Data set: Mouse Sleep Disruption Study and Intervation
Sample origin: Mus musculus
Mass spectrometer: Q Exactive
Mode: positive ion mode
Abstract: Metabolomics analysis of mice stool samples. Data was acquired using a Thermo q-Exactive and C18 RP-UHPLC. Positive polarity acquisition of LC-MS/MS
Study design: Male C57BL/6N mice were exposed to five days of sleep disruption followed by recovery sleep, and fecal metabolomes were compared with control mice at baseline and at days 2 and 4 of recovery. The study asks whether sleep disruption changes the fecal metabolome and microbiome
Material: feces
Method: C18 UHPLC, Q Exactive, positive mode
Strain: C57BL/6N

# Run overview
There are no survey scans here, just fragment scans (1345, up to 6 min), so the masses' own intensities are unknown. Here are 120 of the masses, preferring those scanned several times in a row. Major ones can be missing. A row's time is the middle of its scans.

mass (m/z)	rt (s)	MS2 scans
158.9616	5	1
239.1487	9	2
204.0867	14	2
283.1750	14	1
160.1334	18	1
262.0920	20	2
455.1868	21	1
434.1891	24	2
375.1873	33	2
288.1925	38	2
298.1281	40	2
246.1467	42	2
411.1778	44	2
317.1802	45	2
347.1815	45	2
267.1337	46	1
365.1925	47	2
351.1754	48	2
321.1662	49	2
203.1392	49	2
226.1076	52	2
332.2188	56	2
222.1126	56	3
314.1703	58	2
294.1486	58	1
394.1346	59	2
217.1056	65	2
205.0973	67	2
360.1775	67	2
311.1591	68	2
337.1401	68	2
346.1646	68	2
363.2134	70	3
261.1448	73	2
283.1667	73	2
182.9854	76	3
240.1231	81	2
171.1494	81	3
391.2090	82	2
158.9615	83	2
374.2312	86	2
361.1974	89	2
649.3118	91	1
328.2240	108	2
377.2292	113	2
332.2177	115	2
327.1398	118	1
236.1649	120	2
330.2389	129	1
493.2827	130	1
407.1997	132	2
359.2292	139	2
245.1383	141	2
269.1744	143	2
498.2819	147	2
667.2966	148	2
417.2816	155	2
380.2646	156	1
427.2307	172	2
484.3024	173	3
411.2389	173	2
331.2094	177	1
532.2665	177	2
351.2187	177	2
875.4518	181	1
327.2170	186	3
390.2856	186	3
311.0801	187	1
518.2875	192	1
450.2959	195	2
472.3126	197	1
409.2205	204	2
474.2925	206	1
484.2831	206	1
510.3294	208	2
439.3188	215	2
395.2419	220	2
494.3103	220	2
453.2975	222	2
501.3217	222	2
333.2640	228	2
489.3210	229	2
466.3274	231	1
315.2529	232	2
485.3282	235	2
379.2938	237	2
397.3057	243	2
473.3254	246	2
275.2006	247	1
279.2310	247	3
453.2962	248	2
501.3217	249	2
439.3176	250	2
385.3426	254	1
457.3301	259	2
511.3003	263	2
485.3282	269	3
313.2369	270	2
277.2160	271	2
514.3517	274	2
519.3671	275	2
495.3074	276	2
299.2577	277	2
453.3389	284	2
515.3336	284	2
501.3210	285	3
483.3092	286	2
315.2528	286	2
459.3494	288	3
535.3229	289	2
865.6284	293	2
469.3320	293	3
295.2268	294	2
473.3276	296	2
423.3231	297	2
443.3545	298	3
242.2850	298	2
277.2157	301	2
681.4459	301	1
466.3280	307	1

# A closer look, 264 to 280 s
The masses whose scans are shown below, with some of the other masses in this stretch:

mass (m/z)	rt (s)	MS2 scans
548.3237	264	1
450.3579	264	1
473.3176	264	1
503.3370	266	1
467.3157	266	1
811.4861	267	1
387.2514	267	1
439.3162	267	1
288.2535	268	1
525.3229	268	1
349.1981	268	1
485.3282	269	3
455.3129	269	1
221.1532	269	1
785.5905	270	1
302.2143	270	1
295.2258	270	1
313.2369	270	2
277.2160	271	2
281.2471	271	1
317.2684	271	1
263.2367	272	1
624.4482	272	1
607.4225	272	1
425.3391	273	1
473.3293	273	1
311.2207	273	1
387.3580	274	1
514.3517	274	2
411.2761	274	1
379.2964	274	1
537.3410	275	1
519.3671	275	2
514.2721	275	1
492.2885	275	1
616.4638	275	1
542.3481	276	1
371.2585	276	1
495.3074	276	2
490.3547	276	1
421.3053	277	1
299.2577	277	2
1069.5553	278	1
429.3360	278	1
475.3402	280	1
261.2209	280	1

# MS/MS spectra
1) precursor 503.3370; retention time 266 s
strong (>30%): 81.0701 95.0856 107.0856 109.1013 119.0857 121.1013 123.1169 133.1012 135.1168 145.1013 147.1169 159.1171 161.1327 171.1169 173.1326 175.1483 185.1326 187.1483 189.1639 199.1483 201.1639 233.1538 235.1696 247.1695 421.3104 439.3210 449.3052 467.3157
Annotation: C30H46O6, [M+H]+: ilexgeninA or an isomer (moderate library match). CC1CCC2(C(=O)O)CCC3(C)C(=CCC4C5(C)CCC(O)C(C)(C(=O)O)C5CCC43C)C2C1(C)O.
Peaks:
  81.0701: C6H9+
  95.0856: C7H11+
  107.0856: C8H11+
  109.1013: C8H13+
  119.0857: C9H11+
  133.1012: C10H13+
  135.1168: C10H15+
  145.1013: C11H13+
  147.1169: C11H15+
  159.1171: C12H15+
  161.1327: C12H17+
  171.1169: C13H15+
  173.1326: C13H17+
  175.1483: C13H19+
  185.1326: C14H17+
  187.1483: C14H19+
  189.1639: C14H21+
  199.1483: C15H19+
  201.1639: C15H21+
  247.1695: C16H23O2+
  421.3104: C29H41O2+
  439.3210: C29H43O3+ (loss of CH2O2 + H2O)
  467.3157: C30H43O4+ (loss of 2 H2O)

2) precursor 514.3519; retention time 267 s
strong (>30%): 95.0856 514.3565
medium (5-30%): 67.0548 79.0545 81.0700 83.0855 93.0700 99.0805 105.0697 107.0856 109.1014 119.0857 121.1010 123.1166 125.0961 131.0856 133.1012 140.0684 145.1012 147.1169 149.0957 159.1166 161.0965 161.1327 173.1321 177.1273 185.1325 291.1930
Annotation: Ion formula probably C31H48NO5+.
Peaks:
  67.0548: C5H7+
  79.0545: C6H7+
  81.0700: C6H9+
  83.0855: C6H11+
  93.0700: C7H9+
  95.0856: C7H11+
  99.0805: C6H11O+
  105.0697: C8H9+
  107.0856: C8H11+
  109.1014: C8H13+
  119.0857: C9H11+
  123.1166: C9H15+
  125.0961: C8H13O+
  131.0856: C10H11+
  133.1012: C10H13+
  145.1012: C11H13+
  147.1169: C11H15+
  149.0957: C10H13O+
  159.1166: C12H15+
  161.0965: C11H13O+
  161.1327: C12H17+
  173.1321: C13H17+
  177.1273: C12H17O+
  185.1325: C14H17+
  514.3565: C31H48NO5+ (precursor)

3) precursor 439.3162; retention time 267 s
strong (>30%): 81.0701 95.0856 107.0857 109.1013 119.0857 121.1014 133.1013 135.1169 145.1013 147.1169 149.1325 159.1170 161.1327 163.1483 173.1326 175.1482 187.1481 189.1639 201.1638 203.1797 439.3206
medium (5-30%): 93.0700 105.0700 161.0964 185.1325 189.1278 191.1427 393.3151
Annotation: Formula candidates: C24H43N2O5+ 0.78; C22H48O6P+ 0.18. The first would be C24H42N2O5 as [M+H]+. Under C24H43N2O5+: assigned product ions: 203.1797 C15H23+, 201.1638 C15H21+, 191.1427 C13H19O+, 189.1639 C14H21+, 189.1278 C13H17O+, 187.1481 C14H19+, 185.1325 C14H17+, 175.1482 C13H19+, 173.1326 C13H17+, 163.1483 C12H19+, 161.1327 C12H17+, 161.0964 C11H13O+, 159.1170 C12H15+, 149.1325 C11H17+, 147.1169 C11H15+, 145.1013 C11H13+, 135.1169 C10H15+, 133.1013 C10H13+, 119.0857 C9H11+, 109.1013 C8H13+, 107.0857 C8H11+, 105.0700 C8H9+, 95.0856 C7H11+, 93.0700 C7H9+, 81.0701 C6H9+.

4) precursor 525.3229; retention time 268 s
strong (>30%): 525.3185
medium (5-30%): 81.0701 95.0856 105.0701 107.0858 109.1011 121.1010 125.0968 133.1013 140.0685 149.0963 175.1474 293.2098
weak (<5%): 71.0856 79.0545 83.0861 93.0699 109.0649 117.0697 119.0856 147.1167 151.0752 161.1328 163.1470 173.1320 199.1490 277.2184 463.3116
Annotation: Comes out with scan 1, and the two masses fit one molecule, C30H46O6, as [M+H]+ there and [M+Na]+ here. From this scan alone: By mass alone: 173.1320 C13H17+, 161.1328 C12H17+, 147.1167 C11H15+, 133.1013 C10H13+, 125.0968 C8H13O+, 119.0856 C9H11+, 117.0697 C9H9+, 109.1011 C8H13+, 107.0858 C8H11+, 105.0701 C8H9+, 95.0856 C7H11+, 93.0699 C7H9+, 83.0861 C6H11+, 81.0701 C6H9+, 79.0545 C6H7+, 71.0856 C5H11+.

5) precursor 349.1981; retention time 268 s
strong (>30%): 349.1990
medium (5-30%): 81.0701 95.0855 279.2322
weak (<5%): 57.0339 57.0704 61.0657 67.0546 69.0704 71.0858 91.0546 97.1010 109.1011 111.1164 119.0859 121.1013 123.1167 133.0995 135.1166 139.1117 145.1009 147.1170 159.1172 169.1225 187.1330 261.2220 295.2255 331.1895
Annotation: C18H30NaO5+; most likely C18H30O5 as [M+Na]+. No structure assigned. A better scan would help confirm this.
Peaks:
  57.0339: C3H5O+
  57.0704: C4H9+
  61.0657: C3H9O+
  67.0546: C5H7+
  69.0704: C5H9+
  71.0858: C5H11+
  81.0701: C6H9+
  91.0546: C7H7+
  95.0855: C7H11+
  97.1010: C7H13+
  109.1011: C8H13+
  111.1164: C8H15+
  119.0859: C9H11+
  123.1167: C9H15+
  135.1166: C10H15+
  139.1117: C9H15O+
  145.1009: C11H13+
  147.1170: C11H15+
  159.1172: C12H15+
  169.1225: C10H17O2+
  187.1330: C10H19O3+
  331.1895: C18H28NaO4+ (loss of H2O)
  349.1990: C18H30NaO5+ (precursor)

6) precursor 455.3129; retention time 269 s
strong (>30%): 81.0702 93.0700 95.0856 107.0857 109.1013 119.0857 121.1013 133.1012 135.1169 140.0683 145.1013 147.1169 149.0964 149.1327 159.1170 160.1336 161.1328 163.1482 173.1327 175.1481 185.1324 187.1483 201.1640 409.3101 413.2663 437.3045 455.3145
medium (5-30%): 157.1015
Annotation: The ion is C29H43O4+.
Peaks:
  81.0702: C6H9+
  93.0700: C7H9+
  95.0856: C7H11+
  107.0857: C8H11+
  109.1013: C8H13+
  119.0857: C9H11+
  133.1012: C10H13+
  135.1169: C10H15+
  145.1013: C11H13+
  147.1169: C11H15+
  149.0964: C10H13O+
  149.1327: C11H17+
  157.1015: C12H13+
  159.1170: C12H15+
  161.1328: C12H17+
  163.1482: C12H19+
  173.1327: C13H17+
  175.1481: C13H19+
  185.1324: C14H17+
  187.1483: C14H19+
  201.1640: C15H21+
  409.3101: C28H41O2+ (loss of CH2O2)
  437.3045: C29H41O3+ (loss of H2O)
  455.3145: C29H43O4+ (precursor)

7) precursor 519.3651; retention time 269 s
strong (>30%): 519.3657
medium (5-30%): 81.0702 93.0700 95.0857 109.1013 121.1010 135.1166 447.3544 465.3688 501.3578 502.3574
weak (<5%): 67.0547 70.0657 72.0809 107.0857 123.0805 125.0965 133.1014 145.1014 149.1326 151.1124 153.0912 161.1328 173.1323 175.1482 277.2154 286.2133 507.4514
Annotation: Ion formula probably C29H52NaO6+. A better scan would help confirm this.
Peaks:
  67.0547: C5H7+
  81.0702: C6H9+
  93.0700: C7H9+
  95.0857: C7H11+
  107.0857: C8H11+
  109.1013: C8H13+
  123.0805: C8H11O+
  125.0965: C8H13O+
  133.1014: C10H13+
  135.1166: C10H15+
  145.1014: C11H13+
  149.1326: C11H17+
  151.1124: C10H15O+
  153.0912: C9H13O2+
  161.1328: C12H17+
  173.1323: C13H17+
  175.1482: C13H19+
  501.3578: C29H50NaO5+ (loss of H2O)
  519.3657: C29H52NaO6+ (precursor)

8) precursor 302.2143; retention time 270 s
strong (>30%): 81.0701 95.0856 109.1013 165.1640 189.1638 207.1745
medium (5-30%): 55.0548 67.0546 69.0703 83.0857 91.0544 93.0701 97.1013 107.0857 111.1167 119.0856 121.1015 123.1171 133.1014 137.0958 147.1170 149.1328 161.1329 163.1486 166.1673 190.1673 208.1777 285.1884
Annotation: Ion formula probably C16H32NO2S+.
Peaks:
  55.0548: C4H7+
  67.0546: C5H7+
  69.0703: C5H9+
  81.0701: C6H9+
  83.0857: C6H11+
  91.0544: C7H7+
  93.0701: C7H9+
  95.0856: C7H11+
  97.1013: C7H13+
  107.0857: C8H11+
  109.1013: C8H13+
  111.1167: C8H15+
  119.0856: C9H11+
  123.1171: C9H15+
  133.1014: C10H13+
  137.0958: C9H13O+
  147.1170: C11H15+
  149.1328: C11H17+
  161.1329: C12H17+
  163.1486: C12H19+
  165.1640: C12H21+
  189.1638: C14H21+
  207.1745: C14H23O+
  285.1884: C16H29O2S+ (loss of NH3)

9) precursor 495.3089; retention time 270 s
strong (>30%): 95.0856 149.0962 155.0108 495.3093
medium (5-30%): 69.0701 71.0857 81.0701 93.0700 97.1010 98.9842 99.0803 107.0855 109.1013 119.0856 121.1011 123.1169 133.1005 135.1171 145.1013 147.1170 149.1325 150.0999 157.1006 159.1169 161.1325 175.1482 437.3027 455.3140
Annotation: C29H44NaO5+; most likely C29H44O5 as [M+Na]+. No structure assigned.
Peaks:
  69.0701: C5H9+
  71.0857: C5H11+
  81.0701: C6H9+
  93.0700: C7H9+
  95.0856: C7H11+
  97.1010: C7H13+
  99.0803: C6H11O+
  107.0855: C8H11+
  109.1013: C8H13+
  119.0856: C9H11+
  123.1169: C9H15+
  133.1005: C10H13+
  135.1171: C10H15+
  145.1013: C11H13+
  147.1170: C11H15+
  149.0962: C10H13O+
  149.1325: C11H17+
  157.1006: C12H13+
  159.1169: C12H15+
  161.1325: C12H17+
  175.1482: C13H19+
  437.3027: C27H42NaO3+ (loss of C2H2O2)
  495.3093: C29H44NaO5+ (precursor)

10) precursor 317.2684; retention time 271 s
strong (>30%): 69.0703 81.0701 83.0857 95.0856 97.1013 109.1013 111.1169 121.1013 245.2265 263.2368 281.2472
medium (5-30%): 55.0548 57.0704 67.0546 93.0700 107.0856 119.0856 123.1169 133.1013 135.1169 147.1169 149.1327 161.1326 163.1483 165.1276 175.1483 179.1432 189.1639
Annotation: [M+H]+ of C18H36O4; probably 9,10-Dihydroxystearic acid, CCCCCCCCC(O)C(O)CCCCCCCC(=O)O or a near isomer.
Peaks:
  55.0548: C4H7+
  57.0704: C4H9+
  67.0546: C5H7+
  69.0703: C5H9+
  81.0701: C6H9+
  83.0857: C6H11+
  93.0700: C7H9+
  95.0856: C7H11+
  97.1013: C7H13+
  107.0856: C8H11+
  109.1013: C8H13+
  111.1169: C8H15+
  119.0856: C9H11+
  123.1169: C9H15+
  133.1013: C10H13+
  135.1169: C10H15+
  147.1169: C11H15+
  149.1327: C11H17+
  161.1326: C12H17+
  163.1483: C12H19+
  165.1276: C11H17O+
  245.2265: C18H29+
  263.2368: C18H31O+ (loss of 3 H2O)
  281.2472: C18H33O2+ (loss of 2 H2O)

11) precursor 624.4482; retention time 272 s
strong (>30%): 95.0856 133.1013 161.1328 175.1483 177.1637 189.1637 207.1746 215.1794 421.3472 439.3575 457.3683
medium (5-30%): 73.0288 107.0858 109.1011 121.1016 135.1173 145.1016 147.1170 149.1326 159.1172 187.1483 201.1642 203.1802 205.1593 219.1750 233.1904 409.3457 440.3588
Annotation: C35H62NO8+; most likely C35H58O8 as [M+NH4]+. No structure assigned. Likely class: Prenol lipids.
Ranked candidates for C35H58O8 [M+NH4]+:
  CC1(C)CC2C3=CCC4C5(C)CCC(O)C(C)(CO)C5CCC4(C)C3(C)CCC2(C)C(OC2OCC(O)C(O)C2O)C1O: 13%
  CC1(C)CC2C3=CCC4C5(C)CCC(O)C(C)(CO)C5CCC4(C)C3(C)CCC2(C)C(O)C1OC1OCC(O)C(O)C1O: 5%
  other: 82%
Peaks:
  73.0288: C3H5O2+
  95.0856: C7H11+
  107.0858: C8H11+
  109.1011: C8H13+
  133.1013: C10H13+
  135.1173: C10H15+
  145.1016: C11H13+
  147.1170: C11H15+
  149.1326: C11H17+
  159.1172: C12H15+
  161.1328: C12H17+
  175.1483: C13H19+
  177.1637: C13H21+
  187.1483: C14H19+
  189.1637: C14H21+
  201.1642: C15H21+
  203.1802: C15H23+
  205.1593: C14H21O+
  207.1746: C14H23O+
  215.1794: C16H23+
  219.1750: C15H23O+
  233.1904: C16H25O+
  457.3683: C30H49O3+

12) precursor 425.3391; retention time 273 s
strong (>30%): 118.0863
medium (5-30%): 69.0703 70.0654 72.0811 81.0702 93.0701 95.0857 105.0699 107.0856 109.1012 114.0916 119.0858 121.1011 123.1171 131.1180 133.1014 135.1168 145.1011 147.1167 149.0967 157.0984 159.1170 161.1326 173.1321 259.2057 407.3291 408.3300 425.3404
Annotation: Precursor loses H2O to 407.3291. Formula candidates: C24H45N2O4+ 0.84. The first would be C24H44N2O4 as [M+H]+. Under C24H45N2O4+: peaks explained: 407.3291 C24H43N2O3+, 173.1321 C13H17+, 161.1326 C12H17+, 159.1170 C12H15+, 149.0967 C10H13O+, 147.1167 C11H15+, 145.1011 C11H13+, 135.1168 C10H15+, 133.1014 C10H13+, 131.1180 C6H15N2O+, 123.1171 C9H15+, 119.0858 C9H11+, 118.0863 C5H12NO2+, 114.0916 C6H12NO+, 109.1012 C8H13+, 107.0856 C8H11+, 105.0699 C8H9+, 95.0857 C7H11+, 93.0701 C7H9+, 81.0702 C6H9+, 72.0811 C4H10N+, 70.0654 C4H8N+, 69.0703 C5H9+.

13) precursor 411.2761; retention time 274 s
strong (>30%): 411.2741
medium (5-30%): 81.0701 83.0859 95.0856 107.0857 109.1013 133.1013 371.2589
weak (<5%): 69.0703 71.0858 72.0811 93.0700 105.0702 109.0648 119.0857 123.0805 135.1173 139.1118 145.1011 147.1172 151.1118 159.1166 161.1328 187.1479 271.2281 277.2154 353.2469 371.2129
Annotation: By mass alone: 161.1328 C12H17+, 159.1166 C12H15+, 147.1172 C11H15+, 145.1011 C11H13+, 135.1173 C10H15+, 133.1013 C10H13+, 119.0857 C9H11+, 109.1013 C8H13+, 107.0857 C8H11+, 105.0702 C8H9+, 95.0856 C7H11+, 93.0700 C7H9+, 83.0859 C6H11+, 81.0701 C6H9+, 72.0811 C4H10N+, 71.0858 C5H11+, 69.0703 C5H9+. Formula candidates: C24H35N4O2+ 0.16.

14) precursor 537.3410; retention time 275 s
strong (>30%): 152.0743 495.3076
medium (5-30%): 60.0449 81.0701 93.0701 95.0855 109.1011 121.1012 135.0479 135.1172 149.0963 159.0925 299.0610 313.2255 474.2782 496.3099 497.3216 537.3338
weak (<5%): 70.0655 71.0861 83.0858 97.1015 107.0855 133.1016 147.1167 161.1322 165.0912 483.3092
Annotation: By mass alone: 135.1172 C10H15+, 109.1011 C8H13+, 95.0855 C7H11+, 93.0701 C7H9+, 81.0701 C6H9+, 60.0449 C2H6NO+.

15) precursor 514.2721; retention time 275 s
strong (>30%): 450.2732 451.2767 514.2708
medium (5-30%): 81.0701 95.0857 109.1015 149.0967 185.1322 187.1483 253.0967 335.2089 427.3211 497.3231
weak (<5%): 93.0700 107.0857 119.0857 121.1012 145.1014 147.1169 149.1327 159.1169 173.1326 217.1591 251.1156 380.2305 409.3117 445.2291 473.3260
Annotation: By mass alone: 149.0967 C10H13O+, 109.1015 C8H13+, 95.0857 C7H11+, 81.0701 C6H9+.

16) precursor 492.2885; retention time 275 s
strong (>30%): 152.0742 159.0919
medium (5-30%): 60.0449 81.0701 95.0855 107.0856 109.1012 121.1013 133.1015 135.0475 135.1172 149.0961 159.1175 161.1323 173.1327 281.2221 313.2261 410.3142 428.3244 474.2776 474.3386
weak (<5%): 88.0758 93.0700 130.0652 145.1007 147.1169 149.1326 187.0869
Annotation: Ion formula probably C26H42N3O4S+.
Ranked candidates for C26H41N3O4S [M+H]+:
  CCCCCCCCCC(=O)NC(Cc1c[nH]c2ccccc12)C(=O)NC(CO)CCS(C)=O (in silico): 17%
  other: 83%
Peaks:
  60.0449: C2H6NO+
  81.0701: C6H9+
  88.0758: C4H10NO+
  93.0700: C7H9+
  95.0855: C7H11+
  107.0856: C8H11+
  109.1012: C8H13+
  130.0652: C9H8N+
  133.1015: C10H13+
  135.0475: C5H11O2S+
  135.1172: C10H15+
  145.1007: C11H13+
  147.1169: C11H15+
  149.0961: C10H13O+
  149.1326: C11H17+
  152.0742: C5H14NO2S+
  159.0919: C10H11N2+
  159.1175: C12H15+
  161.1323: C12H17+
  173.1327: C13H17+
  187.0869: C11H11N2O+
  281.2221: C16H29N2O2+
  313.2261: C20H29N2O+
  474.2776: C26H40N3O3S+ (loss of H2O)

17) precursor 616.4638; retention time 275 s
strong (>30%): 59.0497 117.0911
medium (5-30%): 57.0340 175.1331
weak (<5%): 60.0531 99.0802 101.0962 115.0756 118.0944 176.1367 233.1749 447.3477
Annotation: Likely PPG (10), CC(O)COC(C)COC(C)COC(C)COC(C)COC(C)COC(C)COC(C)COC(C)COC(C)CO (C30H62O11, [M+NH4]+).
Ranked candidates for C30H62O11 [M+NH4]+:
  PPG (10), CC(O)COC(C)COC(C)COC(C)COC(C)COC(C)COC(C)COC(C)COC(C)COC(C)CO: 81%
  CC(O)COC(C)COC(C)COC(C)COC(C)COCC(C)OCC(C)OCC(C)OCC(C)OCC(C)O: 6%
  other: 13%
Peaks:
  57.0340: C3H5O+
  59.0497: C3H7O+
  115.0756: C6H11O2+
  117.0911: C6H13O2+
  175.1331: C9H19O3+
  233.1749: C12H25O4+

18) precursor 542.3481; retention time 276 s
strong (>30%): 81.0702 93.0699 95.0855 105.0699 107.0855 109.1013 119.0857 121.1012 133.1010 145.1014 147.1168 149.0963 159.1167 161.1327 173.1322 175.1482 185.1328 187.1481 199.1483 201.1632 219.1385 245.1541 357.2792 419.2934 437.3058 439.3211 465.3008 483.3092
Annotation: The ion is C32H48NO6+. Another ion of the same compound would help confirm this.
Peaks:
  81.0702: C6H9+
  93.0699: C7H9+
  95.0855: C7H11+
  105.0699: C8H9+
  107.0855: C8H11+
  109.1013: C8H13+
  119.0857: C9H11+
  133.1010: C10H13+
  145.1014: C11H13+
  147.1168: C11H15+
  149.0963: C10H13O+
  159.1167: C12H15+
  161.1327: C12H17+
  173.1322: C13H17+
  175.1482: C13H19+
  185.1328: C14H17+
  187.1481: C14H19+
  199.1483: C15H19+
  201.1632: C15H21+
  219.1385: C14H19O2+
  245.1541: C16H21O2+
  357.2792: C24H37O2+
  419.2934: C29H39O2+
  437.3058: C29H41O3+
  439.3211: C29H43O3+
  465.3008: C30H41O4+ (loss of C2H7NO2)
  483.3092: C30H43O5+ (loss of C2H5NO)

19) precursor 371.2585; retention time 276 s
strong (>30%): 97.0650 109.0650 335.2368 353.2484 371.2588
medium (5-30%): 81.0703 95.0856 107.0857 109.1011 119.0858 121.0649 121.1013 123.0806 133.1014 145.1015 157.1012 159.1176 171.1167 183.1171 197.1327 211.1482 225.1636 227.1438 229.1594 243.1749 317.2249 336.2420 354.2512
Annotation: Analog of Testololactone (CC12CCC3C(CC=C4CC(=O)CCC43C)C1CCC(=O)O2); mass difference +68.0626, +C5H8. Ion C24H35O3+, neutral C24H34O3. The scaffold is a hypothesis.
Peaks:
  81.0703: C6H9+
  95.0856: C7H11+
  97.0650: C6H9O+
  107.0857: C8H11+
  109.0650: C7H9O+
  119.0858: C9H11+
  121.0649: C8H9O+
  123.0806: C8H11O+
  133.1014: C10H13+
  145.1015: C11H13+
  157.1012: C12H13+
  159.1176: C12H15+
  171.1167: C13H15+
  183.1171: C14H15+
  211.1482: C16H19+
  225.1636: C17H21+
  227.1438: C16H19O+
  229.1594: C16H21O+
  243.1749: C17H23O+
  317.2249: C24H29+ (loss of 3 H2O)
  335.2368: C24H31O+ (loss of 2 H2O)
  353.2484: C24H33O2+ (loss of H2O)
  371.2588: C24H35O3+ (precursor)

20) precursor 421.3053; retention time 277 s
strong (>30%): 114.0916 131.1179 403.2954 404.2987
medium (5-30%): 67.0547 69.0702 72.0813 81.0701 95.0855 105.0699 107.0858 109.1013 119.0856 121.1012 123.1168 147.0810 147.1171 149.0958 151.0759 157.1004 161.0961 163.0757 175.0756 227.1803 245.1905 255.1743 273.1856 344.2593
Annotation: C24H41N2O4+; most likely C24H40N2O4 as [M+H]+. No structure assigned.
Peaks:
  67.0547: C5H7+
  69.0702: C5H9+
  72.0813: C4H10N+
  81.0701: C6H9+
  95.0855: C7H11+
  105.0699: C8H9+
  107.0858: C8H11+
  109.1013: C8H13+
  114.0916: C6H12NO+
  119.0856: C9H11+
  123.1168: C9H15+
  131.1179: C6H15N2O+
  147.0810: C10H11O+
  147.1171: C11H15+
  149.0958: C10H13O+
  151.0759: C9H11O2+
  157.1004: C12H13+
  161.0961: C11H13O+
  163.0757: C10H11O2+
  175.0756: C11H11O2+
  227.1803: C17H23+
  245.1905: C17H25O+
  273.1856: C18H25O2+
  344.2593: C22H34NO2+ (loss of C2H7NO2)
  403.2954: C24H39N2O3+ (loss of H2O)

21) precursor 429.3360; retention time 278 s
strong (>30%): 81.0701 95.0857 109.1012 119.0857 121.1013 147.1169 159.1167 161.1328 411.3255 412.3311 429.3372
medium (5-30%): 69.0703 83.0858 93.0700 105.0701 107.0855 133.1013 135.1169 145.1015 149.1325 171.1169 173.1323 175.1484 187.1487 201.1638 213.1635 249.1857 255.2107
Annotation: The ion is C28H45O3+.
Peaks:
  69.0703: C5H9+
  81.0701: C6H9+
  83.0858: C6H11+
  93.0700: C7H9+
  95.0857: C7H11+
  105.0701: C8H9+
  107.0855: C8H11+
  109.1012: C8H13+
  119.0857: C9H11+
  133.1013: C10H13+
  135.1169: C10H15+
  145.1015: C11H13+
  147.1169: C11H15+
  149.1325: C11H17+
  159.1167: C12H15+
  161.1328: C12H17+
  171.1169: C13H15+
  173.1323: C13H17+
  175.1484: C13H19+
  187.1487: C14H19+
  201.1638: C15H21+
  213.1635: C16H21+
  249.1857: C16H25O2+
  255.2107: C19H27+
  411.3255: C28H43O2+ (loss of H2O)
  429.3372: C28H45O3+ (precursor)

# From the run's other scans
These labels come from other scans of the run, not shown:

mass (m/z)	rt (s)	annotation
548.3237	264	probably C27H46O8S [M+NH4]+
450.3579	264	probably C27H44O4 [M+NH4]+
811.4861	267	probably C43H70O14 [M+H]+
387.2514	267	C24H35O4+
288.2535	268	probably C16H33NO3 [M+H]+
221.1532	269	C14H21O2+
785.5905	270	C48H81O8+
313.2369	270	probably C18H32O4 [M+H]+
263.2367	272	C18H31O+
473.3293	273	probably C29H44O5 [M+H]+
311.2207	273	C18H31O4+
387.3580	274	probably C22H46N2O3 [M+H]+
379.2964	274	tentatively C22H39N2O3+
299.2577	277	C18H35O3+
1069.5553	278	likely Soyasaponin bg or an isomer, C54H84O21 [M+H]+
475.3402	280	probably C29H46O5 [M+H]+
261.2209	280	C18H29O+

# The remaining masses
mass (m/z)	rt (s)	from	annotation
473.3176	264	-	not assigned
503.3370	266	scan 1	tentatively ilexgeninA or an isomer, C30H46O6 [M+H]+
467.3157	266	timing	probably [M+H-2H2O]+ of the molecule that gives 503.3370 (tentatively ilexgeninA or an isomer)
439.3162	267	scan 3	not assigned
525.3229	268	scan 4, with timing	probably [M+Na]+ of the molecule that gives 503.3370 (tentatively ilexgeninA or an isomer)
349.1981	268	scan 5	probably C18H30O5 [M+Na]+
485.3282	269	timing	probably [M+H-H2O]+ of the molecule that gives 503.3370 (tentatively ilexgeninA or an isomer)
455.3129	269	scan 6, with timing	C29H43O4+, though it may just be [M+Na]+ of the molecule that gives 450.3579 (C27H44O4)
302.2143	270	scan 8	tentatively C16H32NO2S+
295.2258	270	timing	probably [M+H-H2O]+ of the molecule that gives 313.2369 (C18H32O4)
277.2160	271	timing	probably [M+H-2H2O]+ of the molecule that gives 313.2369 (C18H32O4)
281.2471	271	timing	probably [M+H-2H2O]+ of the molecule that gives 317.2684 (likely 9,10-Dihydroxystearic acid or an isomer)
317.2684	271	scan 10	likely 9,10-Dihydroxystearic acid or an isomer, C18H36O4 [M+H]+
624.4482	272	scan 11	probably C35H58O8 [M+NH4]+
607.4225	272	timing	probably [M+H]+ of the molecule that gives 624.4482 (C35H58O8)
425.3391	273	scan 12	not assigned
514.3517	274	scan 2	tentatively C31H48NO5+
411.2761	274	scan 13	not assigned
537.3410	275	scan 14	not assigned
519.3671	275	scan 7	tentatively C29H52NaO6+
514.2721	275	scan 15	not assigned
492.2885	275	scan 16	tentatively C26H42N3O4S+
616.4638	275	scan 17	likely PPG (10), C30H62O11 [M+NH4]+, usually a lab contaminant
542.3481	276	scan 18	probably C32H48NO6+
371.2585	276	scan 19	C24H35O3+
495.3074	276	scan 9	probably C29H44O5 [M+Na]+
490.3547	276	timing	probably [M+NH4]+ of the molecule that gives 495.3074 (C29H44O5)
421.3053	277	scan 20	probably C24H40N2O4 [M+H]+
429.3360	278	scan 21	C28H45O3+

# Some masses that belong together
- At 266 s, 4 masses probably come from one molecule, tentatively ilexgeninA or an isomer (C30H46O6): 503.3370 [M+H]+, 525.3229 [M+Na]+, 485.3282 [M+H-H2O]+ and 467.3157 [M+H-2H2O]+.
- At 270 s, 3 masses probably come from one molecule, C18H32O4: 313.2369 [M+H]+, 295.2258 [M+H-H2O]+ and 277.2160 [M+H-2H2O]+.
- At 271 s, 2 masses probably come from one molecule, likely 9,10-Dihydroxystearic acid or an isomer (C18H36O4): 317.2684 [M+H]+ and 281.2471 [M+H-2H2O]+.
- At 272 s, 2 masses probably come from one molecule, C35H58O8: 624.4482 [M+NH4]+ and 607.4225 [M+H]+.
- At 276 s, 2 masses probably come from one molecule, C29H44O5: 495.3074 [M+Na]+ and 490.3547 [M+NH4]+.